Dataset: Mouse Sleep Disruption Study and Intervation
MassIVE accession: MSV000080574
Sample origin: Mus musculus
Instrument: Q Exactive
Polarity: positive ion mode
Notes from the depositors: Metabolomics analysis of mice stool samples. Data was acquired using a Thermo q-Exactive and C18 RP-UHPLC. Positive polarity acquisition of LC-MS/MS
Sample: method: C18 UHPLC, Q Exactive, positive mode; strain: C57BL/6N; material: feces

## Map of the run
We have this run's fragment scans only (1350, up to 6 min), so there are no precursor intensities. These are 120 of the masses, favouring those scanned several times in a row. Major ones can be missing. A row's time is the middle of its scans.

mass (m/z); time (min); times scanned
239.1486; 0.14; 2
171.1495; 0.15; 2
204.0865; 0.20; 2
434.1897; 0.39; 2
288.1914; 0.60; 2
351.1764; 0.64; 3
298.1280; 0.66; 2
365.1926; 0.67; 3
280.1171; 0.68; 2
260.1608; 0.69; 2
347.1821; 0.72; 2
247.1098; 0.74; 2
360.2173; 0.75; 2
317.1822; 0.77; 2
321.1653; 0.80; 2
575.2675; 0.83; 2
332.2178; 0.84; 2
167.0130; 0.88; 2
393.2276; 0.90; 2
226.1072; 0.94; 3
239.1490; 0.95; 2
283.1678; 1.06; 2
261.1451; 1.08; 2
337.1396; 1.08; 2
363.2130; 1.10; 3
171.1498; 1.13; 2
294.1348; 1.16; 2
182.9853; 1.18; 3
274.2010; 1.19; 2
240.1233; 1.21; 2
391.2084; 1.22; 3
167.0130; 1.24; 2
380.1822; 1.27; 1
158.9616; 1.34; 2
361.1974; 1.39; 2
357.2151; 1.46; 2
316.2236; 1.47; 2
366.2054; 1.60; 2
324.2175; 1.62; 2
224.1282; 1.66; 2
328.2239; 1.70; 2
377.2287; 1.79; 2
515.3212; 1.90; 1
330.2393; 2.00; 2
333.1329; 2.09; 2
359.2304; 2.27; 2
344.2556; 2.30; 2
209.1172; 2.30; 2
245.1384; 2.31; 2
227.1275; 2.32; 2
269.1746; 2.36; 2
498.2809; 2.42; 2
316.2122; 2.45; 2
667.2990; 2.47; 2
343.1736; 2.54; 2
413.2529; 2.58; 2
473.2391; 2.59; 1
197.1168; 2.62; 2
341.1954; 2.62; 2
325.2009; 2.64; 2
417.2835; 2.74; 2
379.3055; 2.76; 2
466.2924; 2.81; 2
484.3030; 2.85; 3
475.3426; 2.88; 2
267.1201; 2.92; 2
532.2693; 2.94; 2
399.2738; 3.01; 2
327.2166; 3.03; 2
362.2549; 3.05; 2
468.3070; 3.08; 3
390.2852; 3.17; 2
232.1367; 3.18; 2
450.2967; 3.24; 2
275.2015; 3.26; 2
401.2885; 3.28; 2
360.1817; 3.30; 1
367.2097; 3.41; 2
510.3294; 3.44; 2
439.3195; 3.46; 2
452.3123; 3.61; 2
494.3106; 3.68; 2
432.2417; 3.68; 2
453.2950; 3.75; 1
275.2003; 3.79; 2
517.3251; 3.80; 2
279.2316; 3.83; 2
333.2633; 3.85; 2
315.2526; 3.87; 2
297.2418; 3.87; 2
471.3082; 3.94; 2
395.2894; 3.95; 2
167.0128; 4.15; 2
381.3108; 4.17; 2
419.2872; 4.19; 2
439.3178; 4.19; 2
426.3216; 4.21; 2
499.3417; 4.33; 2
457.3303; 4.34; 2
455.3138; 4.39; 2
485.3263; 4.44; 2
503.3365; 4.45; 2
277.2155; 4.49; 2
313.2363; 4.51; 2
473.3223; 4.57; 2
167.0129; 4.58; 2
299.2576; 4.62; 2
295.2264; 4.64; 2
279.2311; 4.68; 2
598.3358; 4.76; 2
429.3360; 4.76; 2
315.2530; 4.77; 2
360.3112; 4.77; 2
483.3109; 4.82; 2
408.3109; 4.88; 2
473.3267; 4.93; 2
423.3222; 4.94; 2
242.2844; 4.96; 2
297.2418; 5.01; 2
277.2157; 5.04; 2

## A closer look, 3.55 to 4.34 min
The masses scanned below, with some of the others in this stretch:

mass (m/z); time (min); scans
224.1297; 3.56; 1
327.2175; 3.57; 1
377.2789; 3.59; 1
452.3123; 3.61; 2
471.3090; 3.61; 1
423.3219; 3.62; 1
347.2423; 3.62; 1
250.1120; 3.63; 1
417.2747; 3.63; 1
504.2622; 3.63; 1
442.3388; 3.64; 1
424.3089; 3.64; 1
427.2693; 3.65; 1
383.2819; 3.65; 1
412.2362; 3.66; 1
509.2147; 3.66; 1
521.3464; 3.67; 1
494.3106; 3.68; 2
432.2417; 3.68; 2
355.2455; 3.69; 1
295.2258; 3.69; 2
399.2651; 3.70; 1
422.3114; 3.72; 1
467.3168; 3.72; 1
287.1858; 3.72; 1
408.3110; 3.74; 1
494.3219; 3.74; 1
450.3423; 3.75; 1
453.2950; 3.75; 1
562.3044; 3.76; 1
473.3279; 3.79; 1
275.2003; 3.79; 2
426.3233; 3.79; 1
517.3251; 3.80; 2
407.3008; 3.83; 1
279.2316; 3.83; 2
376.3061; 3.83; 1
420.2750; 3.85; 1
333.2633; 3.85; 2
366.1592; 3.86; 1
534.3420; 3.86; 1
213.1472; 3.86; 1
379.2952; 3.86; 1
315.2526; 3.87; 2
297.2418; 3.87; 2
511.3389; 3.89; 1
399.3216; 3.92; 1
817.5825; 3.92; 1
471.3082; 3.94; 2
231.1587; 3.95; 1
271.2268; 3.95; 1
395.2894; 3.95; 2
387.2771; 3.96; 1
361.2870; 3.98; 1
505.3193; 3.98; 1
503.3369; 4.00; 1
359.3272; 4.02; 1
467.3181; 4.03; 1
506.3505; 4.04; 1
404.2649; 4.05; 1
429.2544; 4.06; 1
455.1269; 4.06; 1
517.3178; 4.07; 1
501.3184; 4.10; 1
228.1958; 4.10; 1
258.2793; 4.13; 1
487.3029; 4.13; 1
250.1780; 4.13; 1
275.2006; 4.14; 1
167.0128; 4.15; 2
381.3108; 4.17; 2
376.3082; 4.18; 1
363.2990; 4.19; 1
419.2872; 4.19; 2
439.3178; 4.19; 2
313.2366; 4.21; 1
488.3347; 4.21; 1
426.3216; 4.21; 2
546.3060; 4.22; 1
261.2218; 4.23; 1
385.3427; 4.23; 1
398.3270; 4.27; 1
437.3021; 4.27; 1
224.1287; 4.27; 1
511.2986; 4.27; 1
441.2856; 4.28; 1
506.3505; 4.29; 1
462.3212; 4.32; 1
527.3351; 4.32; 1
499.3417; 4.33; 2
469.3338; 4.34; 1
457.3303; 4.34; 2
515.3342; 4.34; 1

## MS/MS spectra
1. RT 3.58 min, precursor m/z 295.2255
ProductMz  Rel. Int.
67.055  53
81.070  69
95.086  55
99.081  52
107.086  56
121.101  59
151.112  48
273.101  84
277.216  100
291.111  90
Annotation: Best ion formula, uncertain: C18H31O3+.
Assigned peaks: 67.055 C5H7+; 81.070 C6H9+; 95.086 C7H11+; 99.081 C6H11O+ (C12H20O2 lost); 107.086 C8H11+ (C10H20O3 lost); 151.112 C10H15O+ (C8H16O2 lost); 277.216 C18H29O2+ (H2O lost)

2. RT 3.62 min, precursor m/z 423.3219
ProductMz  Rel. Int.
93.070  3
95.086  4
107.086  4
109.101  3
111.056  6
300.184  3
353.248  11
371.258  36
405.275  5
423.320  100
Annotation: Best ion formula, uncertain: C24H43N2O4+. This ion alone may not settle the call.

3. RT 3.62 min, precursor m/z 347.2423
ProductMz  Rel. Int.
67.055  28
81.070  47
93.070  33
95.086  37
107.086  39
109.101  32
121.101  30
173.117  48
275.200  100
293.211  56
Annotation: C18H35O6+; most likely C18H34O6 as [M+H]+. No structure assigned.
Assigned peaks: 67.055 C5H7+; 81.070 C6H9+; 93.070 C7H9+; 95.086 C7H11+; 107.086 C8H11+; 109.101 C8H13+; 173.117 C9H17O3+ (C9H18O3 lost); 275.200 C18H27O2+; 293.211 C18H29O3+ (3 H2O lost)

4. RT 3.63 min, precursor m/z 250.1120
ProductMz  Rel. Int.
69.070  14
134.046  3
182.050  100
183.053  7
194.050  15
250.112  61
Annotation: Composition C11H16N5S+; not identified further.
Assigned peaks: 69.070 C5H9+ (C6H7N5S lost); 182.050 C6H8N5S+ (C5H8 lost); 194.050 C7H8N5S+ (C4H8 lost); 250.112 C11H16N5S+ precursor

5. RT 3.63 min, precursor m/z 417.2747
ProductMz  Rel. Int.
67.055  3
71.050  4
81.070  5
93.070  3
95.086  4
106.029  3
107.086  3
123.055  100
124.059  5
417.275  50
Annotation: Low-mass fragments fit 81.070 C6H9+. Ranked ion formulas (unconfirmed): C24H37N2O4+, score 0.35. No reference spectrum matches.

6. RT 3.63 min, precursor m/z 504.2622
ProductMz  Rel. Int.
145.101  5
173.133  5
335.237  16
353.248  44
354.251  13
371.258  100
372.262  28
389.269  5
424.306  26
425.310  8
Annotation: Best ion formula, uncertain: C24H42NO8S+.

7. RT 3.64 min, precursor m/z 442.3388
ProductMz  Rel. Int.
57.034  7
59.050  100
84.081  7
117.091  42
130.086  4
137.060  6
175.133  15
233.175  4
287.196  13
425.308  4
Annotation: [M+NH4]+ of C21H44O8, probably PPG (7), CC(O)COC(C)COC(C)COC(C)COC(C)COC(C)COC(C)CO.
Assigned peaks: 57.034 C3H5O+; 59.050 C3H7O+; 117.091 C6H13O2+; 137.060 C8H9O2+; 175.133 C9H19O3+; 233.175 C12H25O4+
Candidates for C21H44O8 [M+NH4]+, with the chance of each: PPG (7), CC(O)COC(C)COC(C)COC(C)COC(C)COC(C)COC(C)CO, p=0.84; CC(O)COCC(C)OCC(C)OCC(C)OCC(C)OCC(C)OCC(C)O, p=0.03; not listed, p=0.13

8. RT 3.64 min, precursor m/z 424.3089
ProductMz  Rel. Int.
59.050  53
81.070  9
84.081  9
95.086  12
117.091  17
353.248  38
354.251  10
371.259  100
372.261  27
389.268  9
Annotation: C24H42NO5+; most likely C24H38O5 as [M+NH4]+. No structure assigned. Likely class: Steroids and steroid derivatives. A better scan would help confirm this.
Assigned peaks: 59.050 C3H7O+; 81.070 C6H9+; 95.086 C7H11+; 117.091 C6H13O2+; 353.248 C24H33O2+; 371.259 C24H35O3+ (2 H2O + NH3 lost); 389.268 C24H37O4+ (H2O + NH3 lost)
Candidates for C24H38O5 [M+NH4]+, with the chance of each: 3-alpha-7-beta-12-keto, CC(CCC(=O)O)C1CCC2C3C(O)CC4CC(O)CCC4(C)C3CC(=O)C12C, p=0.21; 7-Ketodeoxycholic acid, CC(CCC(=O)O)C1CCC2C3C(=O)CC4CC(O)CCC4(C)C3CC(O)C12C, p=0.11; CC(CCC(=O)O)C1CCC2C(CC=O)C(C3(C)CCC(O)CC3=O)CCC12C, p=0.06; 3beta,7alpha,12alpha-Trihydroxychol-5-en-24-oic Acid, CC(CCC(=O)O)C1CCC2C3C(O)C=C4CC(O)CCC4(C)C3CC(O)C12C, p=0.05; 3-Dehydrocholic acid, CC(CCC(=O)O)C1CCC2C3C(O)CC4CC(=O)CCC4(C)C3CC(O)C12C, p=0.03; not listed, p=0.54

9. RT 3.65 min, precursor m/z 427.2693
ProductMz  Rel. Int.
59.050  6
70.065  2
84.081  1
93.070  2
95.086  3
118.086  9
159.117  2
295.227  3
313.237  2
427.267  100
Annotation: Losses from the precursor: C5H8O4 to 295.227. Low-mass fragments fit 159.117 C12H15+, 118.086 C5H12NO2+, 95.086 C7H11+, 93.070 C7H9+, 84.081 C5H10N+, 70.065 C4H8N+, 59.050 C3H7O+. Possible markers: 70.065 (proline immonium). Formula: undetermined. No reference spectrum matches.

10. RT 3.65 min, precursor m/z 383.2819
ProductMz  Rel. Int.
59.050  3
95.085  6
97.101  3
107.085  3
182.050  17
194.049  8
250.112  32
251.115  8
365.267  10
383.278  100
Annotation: Best ion formula, uncertain: C22H39O5+. A better scan would help confirm this.

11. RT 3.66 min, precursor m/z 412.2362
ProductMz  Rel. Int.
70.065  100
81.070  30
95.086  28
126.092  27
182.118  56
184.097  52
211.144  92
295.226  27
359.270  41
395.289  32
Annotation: Low-mass fragments fit 95.086 C7H11+, 81.070 C6H9+, 70.065 C4H8N+. Possible markers: 70.065 (proline immonium). Formula: undetermined. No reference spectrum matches.

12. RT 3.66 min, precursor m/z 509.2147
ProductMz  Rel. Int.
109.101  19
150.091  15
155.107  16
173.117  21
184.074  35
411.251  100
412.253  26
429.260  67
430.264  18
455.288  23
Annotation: Losses from the precursor: SO3 to 429.260. Low-mass fragments fit 155.107 C9H15O2+, 109.101 C8H13+. Formula: undetermined. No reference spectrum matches.

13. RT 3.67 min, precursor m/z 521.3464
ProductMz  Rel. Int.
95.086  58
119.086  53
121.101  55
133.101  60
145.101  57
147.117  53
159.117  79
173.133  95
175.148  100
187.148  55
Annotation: C30H49O7+; most likely C30H48O7 as [M+H]+. No structure assigned.
Assigned peaks: 95.086 C7H11+; 119.086 C9H11+; 133.101 C10H13+; 145.101 C11H13+; 147.117 C11H15+; 159.117 C12H15+; 173.133 C13H17+; 175.148 C13H19+; 187.148 C14H19+

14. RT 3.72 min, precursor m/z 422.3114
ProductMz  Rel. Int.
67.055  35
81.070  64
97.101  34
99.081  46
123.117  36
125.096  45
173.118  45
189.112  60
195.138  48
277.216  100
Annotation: Probably MG 18:1;O3, C21H40O7, as [M+NH4]+.
Assigned peaks: 67.055 C5H7+; 81.070 C6H9+; 97.101 C7H13+; 99.081 C6H11O+; 123.117 C9H15+; 125.096 C8H13O+; 173.118 C9H17O3+; 189.112 C9H17O4+; 195.138 C12H19O2+; 277.216 C18H29O2+

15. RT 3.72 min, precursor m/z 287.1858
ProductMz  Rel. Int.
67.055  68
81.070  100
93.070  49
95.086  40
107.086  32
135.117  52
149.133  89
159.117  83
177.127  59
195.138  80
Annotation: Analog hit: Dodecanedioic acid | O=C(O)CCCCCCCCCCC(=O)O | [M+H]+ | delta +56.0262 | +C3H4O. Likely C15H26O5, observed as [M+H]+. Treat the relationship as a lead only.
Assigned peaks: 67.055 C5H7+; 81.070 C6H9+; 93.070 C7H9+ (C8H18O5 lost); 95.086 C7H11+ (C8H16O5 lost); 107.086 C8H11+ (C7H16O5 lost); 135.117 C10H15+ (C5H12O5 lost); 149.133 C11H17+ (C4H10O5 lost); 159.117 C12H15+; 177.127 C12H17O+; 195.138 C12H19O2+ (C3H8O3 lost)

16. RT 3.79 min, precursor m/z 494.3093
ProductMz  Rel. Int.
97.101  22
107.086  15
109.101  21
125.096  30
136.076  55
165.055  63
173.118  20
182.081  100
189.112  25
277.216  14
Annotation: C27H44NO7+; most likely C27H43NO7 as [M+H]+. No structure assigned. Likely class: Carboxylic acids and derivatives.
Assigned peaks: 97.101 C7H13+; 107.086 C8H11+; 109.101 C8H13+; 125.096 C8H13O+; 136.076 C8H10NO+; 165.055 C9H9O3+; 173.118 C9H17O3+; 182.081 C9H12NO3+; 189.112 C9H17O4+; 277.216 C18H29O2+

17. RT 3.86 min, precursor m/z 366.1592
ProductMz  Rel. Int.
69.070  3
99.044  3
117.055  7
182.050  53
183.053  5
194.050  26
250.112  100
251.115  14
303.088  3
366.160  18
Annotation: C16H24N5O3S+; most likely C16H23N5O3S as [M+H]+. No structure assigned.
Assigned peaks: 117.055 C5H9O3+; 182.050 C6H8N5S+ (C10H16O3 lost); 194.050 C7H8N5S+ (C9H16O3 lost); 250.112 C11H16N5S+ (C5H8O3 lost); 366.160 C16H24N5O3S+ precursor
Candidates for C16H23N5O3S [M+H]+, with the chance of each: CSc1nc(NCC=C(C)C)c2ncn(C3CC(O)C(CO)O3)c2n1 (in silico), p=0.19; not listed, p=0.81

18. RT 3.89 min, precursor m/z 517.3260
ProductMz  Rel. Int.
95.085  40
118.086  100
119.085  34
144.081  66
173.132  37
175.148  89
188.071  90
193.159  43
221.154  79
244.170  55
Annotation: Best ion formula, uncertain: C29H45N2O6+. A better scan would help confirm this.
Assigned peaks: 95.085 C7H11+; 118.086 C5H12NO2+; 119.085 C9H11+; 144.081 C10H10N+; 173.132 C13H17+; 175.148 C13H19+; 188.071 C11H10NO2+; 193.159 C13H21O+; 221.154 C14H21O2+; 244.170 C16H22NO+

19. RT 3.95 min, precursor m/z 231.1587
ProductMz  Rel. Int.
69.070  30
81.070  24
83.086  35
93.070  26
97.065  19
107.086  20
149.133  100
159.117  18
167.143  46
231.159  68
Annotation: C12H23O4+; most likely C12H22O4 as [M+H]+. No structure assigned.
Assigned peaks: 69.070 C5H9+ (C7H14O4 lost); 81.070 C6H9+ (C6H14O4 lost); 83.086 C6H11+ (C6H12O4 lost); 93.070 C7H9+; 97.065 C6H9O+ (C6H14O3 lost); 107.086 C8H11+; 149.133 C11H17+; 159.117 C12H15+; 167.143 C11H19O+ (CH2O2 + H2O lost); 231.159 C12H23O4+ precursor
Candidates for C12H22O4 [M+H]+, with the chance of each: Dodecanedioic acid, O=C(O)CCCCCCCCCCC(=O)O, p=0.40; not listed, p=0.60

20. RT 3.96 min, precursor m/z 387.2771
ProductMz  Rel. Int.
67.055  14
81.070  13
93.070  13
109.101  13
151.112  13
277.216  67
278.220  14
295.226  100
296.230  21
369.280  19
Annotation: C21H39O6+; most likely C21H38O6 as [M+H]+. No structure assigned.
Assigned peaks: 67.055 C5H7+; 81.070 C6H9+; 93.070 C7H9+; 109.101 C8H13+; 151.112 C10H15O+; 277.216 C18H29O2+; 295.226 C18H31O3+ (C3H8O3 lost)

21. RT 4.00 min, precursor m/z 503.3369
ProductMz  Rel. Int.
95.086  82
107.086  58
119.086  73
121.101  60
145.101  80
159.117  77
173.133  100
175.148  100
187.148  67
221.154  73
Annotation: C30H46O6, [M+H]+: ilexgeninA or an isomer (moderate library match). CC1CCC2(C(=O)O)CCC3(C)C(=CCC4C5(C)CCC(O)C(C)(C(=O)O)C5CCC43C)C2C1(C)O.
Assigned peaks: 95.086 C7H11+; 107.086 C8H11+; 119.086 C9H11+; 145.101 C11H13+; 159.117 C12H15+; 173.133 C13H17+; 175.148 C13H19+; 187.148 C14H19+; 221.154 C14H21O2+

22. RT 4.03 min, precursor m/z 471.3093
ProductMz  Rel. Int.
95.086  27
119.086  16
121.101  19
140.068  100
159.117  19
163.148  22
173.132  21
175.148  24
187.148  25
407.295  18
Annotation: Composition C29H43O5+; not identified further.
Assigned peaks: 95.086 C7H11+; 119.086 C9H11+; 159.117 C12H15+; 163.148 C12H19+; 173.132 C13H17+; 175.148 C13H19+; 187.148 C14H19+; 407.295 C28H39O2+ (CH2O2 + H2O lost)

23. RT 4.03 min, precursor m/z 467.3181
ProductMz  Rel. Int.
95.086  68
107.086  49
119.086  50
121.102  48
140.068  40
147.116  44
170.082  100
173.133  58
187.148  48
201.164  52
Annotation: Elutes with scan 21, and together they fit one molecule, C30H46O6, as [M+H]+ there and [M+H-2H2O]+ here. From this scan alone: Low-mass fragments fit 173.133 C13H17+, 147.116 C11H15+, 119.086 C9H11+, 107.086 C8H11+, 95.086 C7H11+. Formula: undetermined. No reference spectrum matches.

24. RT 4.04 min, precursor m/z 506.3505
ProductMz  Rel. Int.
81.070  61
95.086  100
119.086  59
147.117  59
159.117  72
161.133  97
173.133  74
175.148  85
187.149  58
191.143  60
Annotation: C29H48NO6+; most likely C29H44O6 as [M+NH4]+. No structure assigned. A better scan would help confirm this.
Assigned peaks: 81.070 C6H9+; 95.086 C7H11+; 119.086 C9H11+; 147.117 C11H15+; 159.117 C12H15+; 161.133 C12H17+; 173.133 C13H17+; 175.148 C13H19+; 187.149 C14H19+; 191.143 C13H19O+

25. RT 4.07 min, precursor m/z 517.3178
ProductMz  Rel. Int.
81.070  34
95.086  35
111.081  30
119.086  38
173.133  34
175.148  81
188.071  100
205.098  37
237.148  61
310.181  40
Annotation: Best ion formula, uncertain: C30H45O7+.
Assigned peaks: 81.070 C6H9+; 95.086 C7H11+; 111.081 C7H11O+; 119.086 C9H11+; 173.133 C13H17+; 175.148 C13H19+; 237.148 C14H21O3+

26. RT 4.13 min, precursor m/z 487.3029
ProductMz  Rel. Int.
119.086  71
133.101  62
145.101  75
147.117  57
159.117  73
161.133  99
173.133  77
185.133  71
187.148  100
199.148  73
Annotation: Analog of ilexgeninA (CC1CCC2(C(=O)O)CCC3(C)C(=CCC4C5(C)CCC(O)C(C)(C(=O)O)C5CCC43C)C2C1(C)O); mass difference -16.0313, -CH4. So [M+H]+ of C29H42O6. The formula is firmer than the structure.
Assigned peaks: 119.086 C9H11+; 133.101 C10H13+; 145.101 C11H13+; 147.117 C11H15+; 159.117 C12H15+; 161.133 C12H17+; 173.133 C13H17+; 185.133 C14H17+; 187.148 C14H19+; 199.148 C15H19+

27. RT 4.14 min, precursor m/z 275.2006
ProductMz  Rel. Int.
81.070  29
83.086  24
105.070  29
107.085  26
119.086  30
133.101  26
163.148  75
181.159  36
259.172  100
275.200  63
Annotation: Composition C18H27O2+; not identified further.
Assigned peaks: 81.070 C6H9+ (C12H18O2 lost); 83.086 C6H11+ (C12H16O2 lost); 105.070 C8H9+ (C10H18O2 lost); 107.085 C8H11+ (C10H16O2 lost); 119.086 C9H11+ (C9H16O2 lost); 133.101 C10H13+ (C8H14O2 lost); 163.148 C12H19+ (C6H8O2 lost); 181.159 C12H21O+ (C6H6O lost); 275.200 C18H27O2+ precursor

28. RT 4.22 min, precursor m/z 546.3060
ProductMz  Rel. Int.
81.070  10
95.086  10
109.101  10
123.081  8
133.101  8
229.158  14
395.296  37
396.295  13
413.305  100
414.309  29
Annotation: Best ion formula, uncertain: C27H48NO8S+.

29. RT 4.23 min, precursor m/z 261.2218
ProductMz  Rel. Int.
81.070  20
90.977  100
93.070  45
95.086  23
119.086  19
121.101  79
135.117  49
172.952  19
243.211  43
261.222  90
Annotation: Composition C18H29O+; not identified further.
Assigned peaks: 81.070 C6H9+ (C12H20O lost); 93.070 C7H9+ (C11H20O lost); 95.086 C7H11+ (C11H18O lost); 119.086 C9H11+ (C9H18O lost); 135.117 C10H15+ (C8H14O lost); 243.211 C18H27+ (H2O lost); 261.222 C18H29O+ precursor

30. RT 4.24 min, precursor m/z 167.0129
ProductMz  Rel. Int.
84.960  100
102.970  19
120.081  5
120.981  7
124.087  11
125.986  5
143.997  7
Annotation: Reads as calcium adduct ion (CaC5H7N2O2+).

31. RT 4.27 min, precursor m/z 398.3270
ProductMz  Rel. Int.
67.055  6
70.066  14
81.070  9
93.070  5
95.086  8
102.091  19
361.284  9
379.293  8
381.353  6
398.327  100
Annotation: Best ion formula, uncertain: C23H44NO4+. A better scan would help confirm this.
Assigned peaks: 67.055 C5H7+; 70.066 C4H8N+; 81.070 C6H9+; 93.070 C7H9+; 95.086 C7H11+; 102.091 C5H12NO+; 398.327 C23H44NO4+ precursor

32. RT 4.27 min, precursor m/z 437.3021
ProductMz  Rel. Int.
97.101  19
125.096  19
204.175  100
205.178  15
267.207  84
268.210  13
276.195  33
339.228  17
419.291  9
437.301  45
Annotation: Best ion formula, uncertain: C24H41N2O5+.
Assigned peaks: 97.101 C7H13+; 125.096 C8H13O+; 204.175 C14H22N+; 267.207 C15H27N2O2+ (C9H14O3 lost); 276.195 C17H26NO2+ (C7H15NO3 lost); 339.228 C18H31N2O4+ (C6H10O lost); 419.291 C24H39N2O4+ (H2O lost); 437.301 C24H41N2O5+ precursor

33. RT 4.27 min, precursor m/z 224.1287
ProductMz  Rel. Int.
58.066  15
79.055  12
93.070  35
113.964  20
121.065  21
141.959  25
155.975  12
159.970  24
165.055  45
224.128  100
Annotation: Best ion formula, uncertain: C12H18NO3+.
Assigned peaks: 58.066 C3H8N+ (C9H10O3 lost); 79.055 C6H7+ (C6H11NO3 lost); 93.070 C7H9+ (C5H9NO3 lost); 121.065 C8H9O+ (C4H9NO2 lost); 165.055 C9H9O3+ (C3H9N lost); 224.128 C12H18NO3+ precursor

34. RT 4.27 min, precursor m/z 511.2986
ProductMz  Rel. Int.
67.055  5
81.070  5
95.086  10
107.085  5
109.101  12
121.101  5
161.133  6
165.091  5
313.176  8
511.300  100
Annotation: Low-mass fragments fit 161.133 C12H17+, 109.101 C8H13+, 107.085 C8H11+, 95.086 C7H11+, 81.070 C6H9+, 67.055 C5H7+. Formula: undetermined. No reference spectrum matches.

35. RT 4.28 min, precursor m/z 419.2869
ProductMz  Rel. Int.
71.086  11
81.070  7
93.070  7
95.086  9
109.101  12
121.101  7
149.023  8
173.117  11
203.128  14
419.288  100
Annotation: Best ion formula, uncertain: C22H40N2NaO4+. This ion alone may not settle the call.
Assigned peaks: 71.086 C5H11+; 81.070 C6H9+; 93.070 C7H9+; 95.086 C7H11+; 109.101 C8H13+; 149.023 C8H5O3+; 173.117 C9H17O3+; 203.128 C10H19O4+; 419.288 C22H40N2NaO4+ precursor

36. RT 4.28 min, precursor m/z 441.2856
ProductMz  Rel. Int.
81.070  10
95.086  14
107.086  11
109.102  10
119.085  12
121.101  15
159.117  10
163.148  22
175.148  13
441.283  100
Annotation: Best ion formula, uncertain: C24H41O7+. This ion alone may not settle the call.
Assigned peaks: 81.070 C6H9+; 95.086 C7H11+; 107.086 C8H11+; 109.102 C8H13+; 119.085 C9H11+; 159.117 C12H15+; 163.148 C12H19+; 175.148 C13H19+; 441.283 C24H41O7+ precursor

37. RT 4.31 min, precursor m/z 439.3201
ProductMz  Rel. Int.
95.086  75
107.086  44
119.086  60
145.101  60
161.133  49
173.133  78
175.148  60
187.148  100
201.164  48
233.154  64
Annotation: Level 3: related to the [M+H]+ ion of a known compound, CC(=CCCC(C)C1CCC2(C)C3=CCC4C(C)(C)C(=O)CCC4(C)C3CCC12C)C(=O)O, with -CH4 (-16.0313 Da). So [M+H]+ of C29H42O3. The scaffold is a hypothesis.
Assigned peaks: 95.086 C7H11+; 107.086 C8H11+; 119.086 C9H11+; 145.101 C11H13+; 161.133 C12H17+; 173.133 C13H17+; 175.148 C13H19+; 187.148 C14H19+; 201.164 C15H21+; 233.154 C15H21O2+

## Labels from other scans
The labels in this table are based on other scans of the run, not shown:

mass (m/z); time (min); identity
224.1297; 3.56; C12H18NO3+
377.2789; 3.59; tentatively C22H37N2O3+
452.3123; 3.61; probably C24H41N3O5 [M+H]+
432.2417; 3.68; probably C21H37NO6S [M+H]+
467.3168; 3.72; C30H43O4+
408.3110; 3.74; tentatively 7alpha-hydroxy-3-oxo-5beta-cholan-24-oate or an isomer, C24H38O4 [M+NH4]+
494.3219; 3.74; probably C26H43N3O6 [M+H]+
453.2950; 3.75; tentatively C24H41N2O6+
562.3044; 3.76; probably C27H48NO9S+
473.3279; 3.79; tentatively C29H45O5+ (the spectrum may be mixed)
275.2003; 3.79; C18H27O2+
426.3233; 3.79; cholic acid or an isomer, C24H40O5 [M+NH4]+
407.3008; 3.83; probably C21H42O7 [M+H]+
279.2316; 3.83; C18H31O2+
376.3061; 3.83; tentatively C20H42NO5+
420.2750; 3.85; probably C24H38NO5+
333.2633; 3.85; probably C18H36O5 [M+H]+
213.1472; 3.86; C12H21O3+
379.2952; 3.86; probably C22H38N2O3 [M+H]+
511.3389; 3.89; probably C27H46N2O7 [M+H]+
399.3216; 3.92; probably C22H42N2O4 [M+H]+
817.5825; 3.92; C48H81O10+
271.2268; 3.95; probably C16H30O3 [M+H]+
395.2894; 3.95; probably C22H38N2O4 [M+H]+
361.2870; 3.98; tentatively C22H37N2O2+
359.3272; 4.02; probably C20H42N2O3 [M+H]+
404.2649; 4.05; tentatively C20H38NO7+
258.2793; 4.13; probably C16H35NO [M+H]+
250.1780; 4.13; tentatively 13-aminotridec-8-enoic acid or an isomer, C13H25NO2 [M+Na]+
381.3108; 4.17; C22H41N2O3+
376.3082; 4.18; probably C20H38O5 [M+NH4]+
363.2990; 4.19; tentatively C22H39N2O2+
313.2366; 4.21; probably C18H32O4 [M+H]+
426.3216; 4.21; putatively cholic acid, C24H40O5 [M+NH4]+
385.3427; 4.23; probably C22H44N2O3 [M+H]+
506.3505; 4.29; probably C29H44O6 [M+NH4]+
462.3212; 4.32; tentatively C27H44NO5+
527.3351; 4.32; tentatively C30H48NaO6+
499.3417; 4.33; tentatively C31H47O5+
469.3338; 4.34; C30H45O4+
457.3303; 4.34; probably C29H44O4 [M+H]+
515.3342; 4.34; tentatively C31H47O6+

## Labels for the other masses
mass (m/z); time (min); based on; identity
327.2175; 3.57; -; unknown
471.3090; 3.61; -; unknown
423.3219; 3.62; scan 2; tentatively C24H43N2O4+
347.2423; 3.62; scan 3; probably C18H34O6 [M+H]+
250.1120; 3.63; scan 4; C11H16N5S+
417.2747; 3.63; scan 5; unknown
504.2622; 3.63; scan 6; tentatively C24H42NO8S+
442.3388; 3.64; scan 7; likely PPG (7), C21H44O8 [M+NH4]+, usually a lab contaminant
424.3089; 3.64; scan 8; probably C24H38O5 [M+NH4]+
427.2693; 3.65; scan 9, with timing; probably [M+Na]+ of the molecule that gives 422.3114 (likely MG 18:1;O3)
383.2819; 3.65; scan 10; tentatively C22H39O5+
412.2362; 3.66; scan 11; unknown
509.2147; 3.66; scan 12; unknown
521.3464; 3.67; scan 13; probably C30H48O7 [M+H]+
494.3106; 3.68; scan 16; probably C27H43NO7 [M+H]+
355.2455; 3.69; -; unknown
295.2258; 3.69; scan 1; tentatively C18H31O3+
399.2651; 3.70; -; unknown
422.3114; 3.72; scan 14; likely MG 18:1;O3, C21H40O7 [M+NH4]+
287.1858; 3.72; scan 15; probably C15H26O5 [M+H]+
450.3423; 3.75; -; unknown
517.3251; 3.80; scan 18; tentatively C29H45N2O6+
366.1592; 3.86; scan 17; probably C16H23N5O3S [M+H]+
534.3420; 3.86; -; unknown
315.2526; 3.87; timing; probably [M+H-H2O]+ of the molecule that gives 333.2633 (C18H36O5)
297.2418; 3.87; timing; probably [M+H-2H2O]+ of the molecule that gives 333.2633 (C18H36O5)
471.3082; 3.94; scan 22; C29H43O5+
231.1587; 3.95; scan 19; probably C12H22O4 [M+H]+
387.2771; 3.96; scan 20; probably C21H38O6 [M+H]+
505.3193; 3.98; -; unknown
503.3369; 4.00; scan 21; tentatively ilexgeninA or an isomer, C30H46O6 [M+H]+
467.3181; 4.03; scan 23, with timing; probably [M+H-2H2O]+ of the molecule that gives 503.3369 (tentatively ilexgeninA or an isomer)
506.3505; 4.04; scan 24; probably C29H44O6 [M+NH4]+
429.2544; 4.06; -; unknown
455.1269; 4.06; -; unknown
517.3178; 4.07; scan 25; tentatively C30H45O7+
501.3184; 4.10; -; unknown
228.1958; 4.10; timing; probably [M+H]+ of the molecule that gives 250.1780 (tentatively 13-aminotridec-8-enoic acid or an isomer)
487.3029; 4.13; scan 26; probably C29H42O6 [M+H]+
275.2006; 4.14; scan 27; C18H27O2+
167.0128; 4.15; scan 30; probably a calcium adduct ion
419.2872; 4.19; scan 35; tentatively C22H40N2NaO4+
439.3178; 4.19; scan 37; probably C29H42O3 [M+H]+
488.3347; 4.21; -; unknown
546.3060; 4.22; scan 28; tentatively C27H48NO8S+
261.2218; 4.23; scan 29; C18H29O+
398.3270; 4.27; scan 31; tentatively C23H44NO4+
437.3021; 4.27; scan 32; tentatively C24H41N2O5+
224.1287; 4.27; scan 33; tentatively C12H18NO3+
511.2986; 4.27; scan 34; unknown
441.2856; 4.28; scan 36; tentatively C24H41O7+

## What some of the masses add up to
- At 3.72 min, 2 masses probably come from one molecule, likely MG 18:1;O3 (C21H40O7): 422.3114 [M+NH4]+ and 427.2693 [M+Na]+.
- At 3.85 min, 3 masses probably come from one molecule, C18H36O5: 333.2633 [M+H]+, 315.2526 [M+H-H2O]+ and 297.2418 [M+H-2H2O]+.
- At 4.00 min, 2 masses probably come from one molecule, tentatively ilexgeninA or an isomer (C30H46O6): 503.3369 [M+H]+ and 467.3181 [M+H-2H2O]+.
- At 4.13 min, 2 masses probably come from one molecule, tentatively 13-aminotridec-8-enoic acid or an isomer (C13H25NO2): 250.1780 [M+Na]+ and 228.1958 [M+H]+.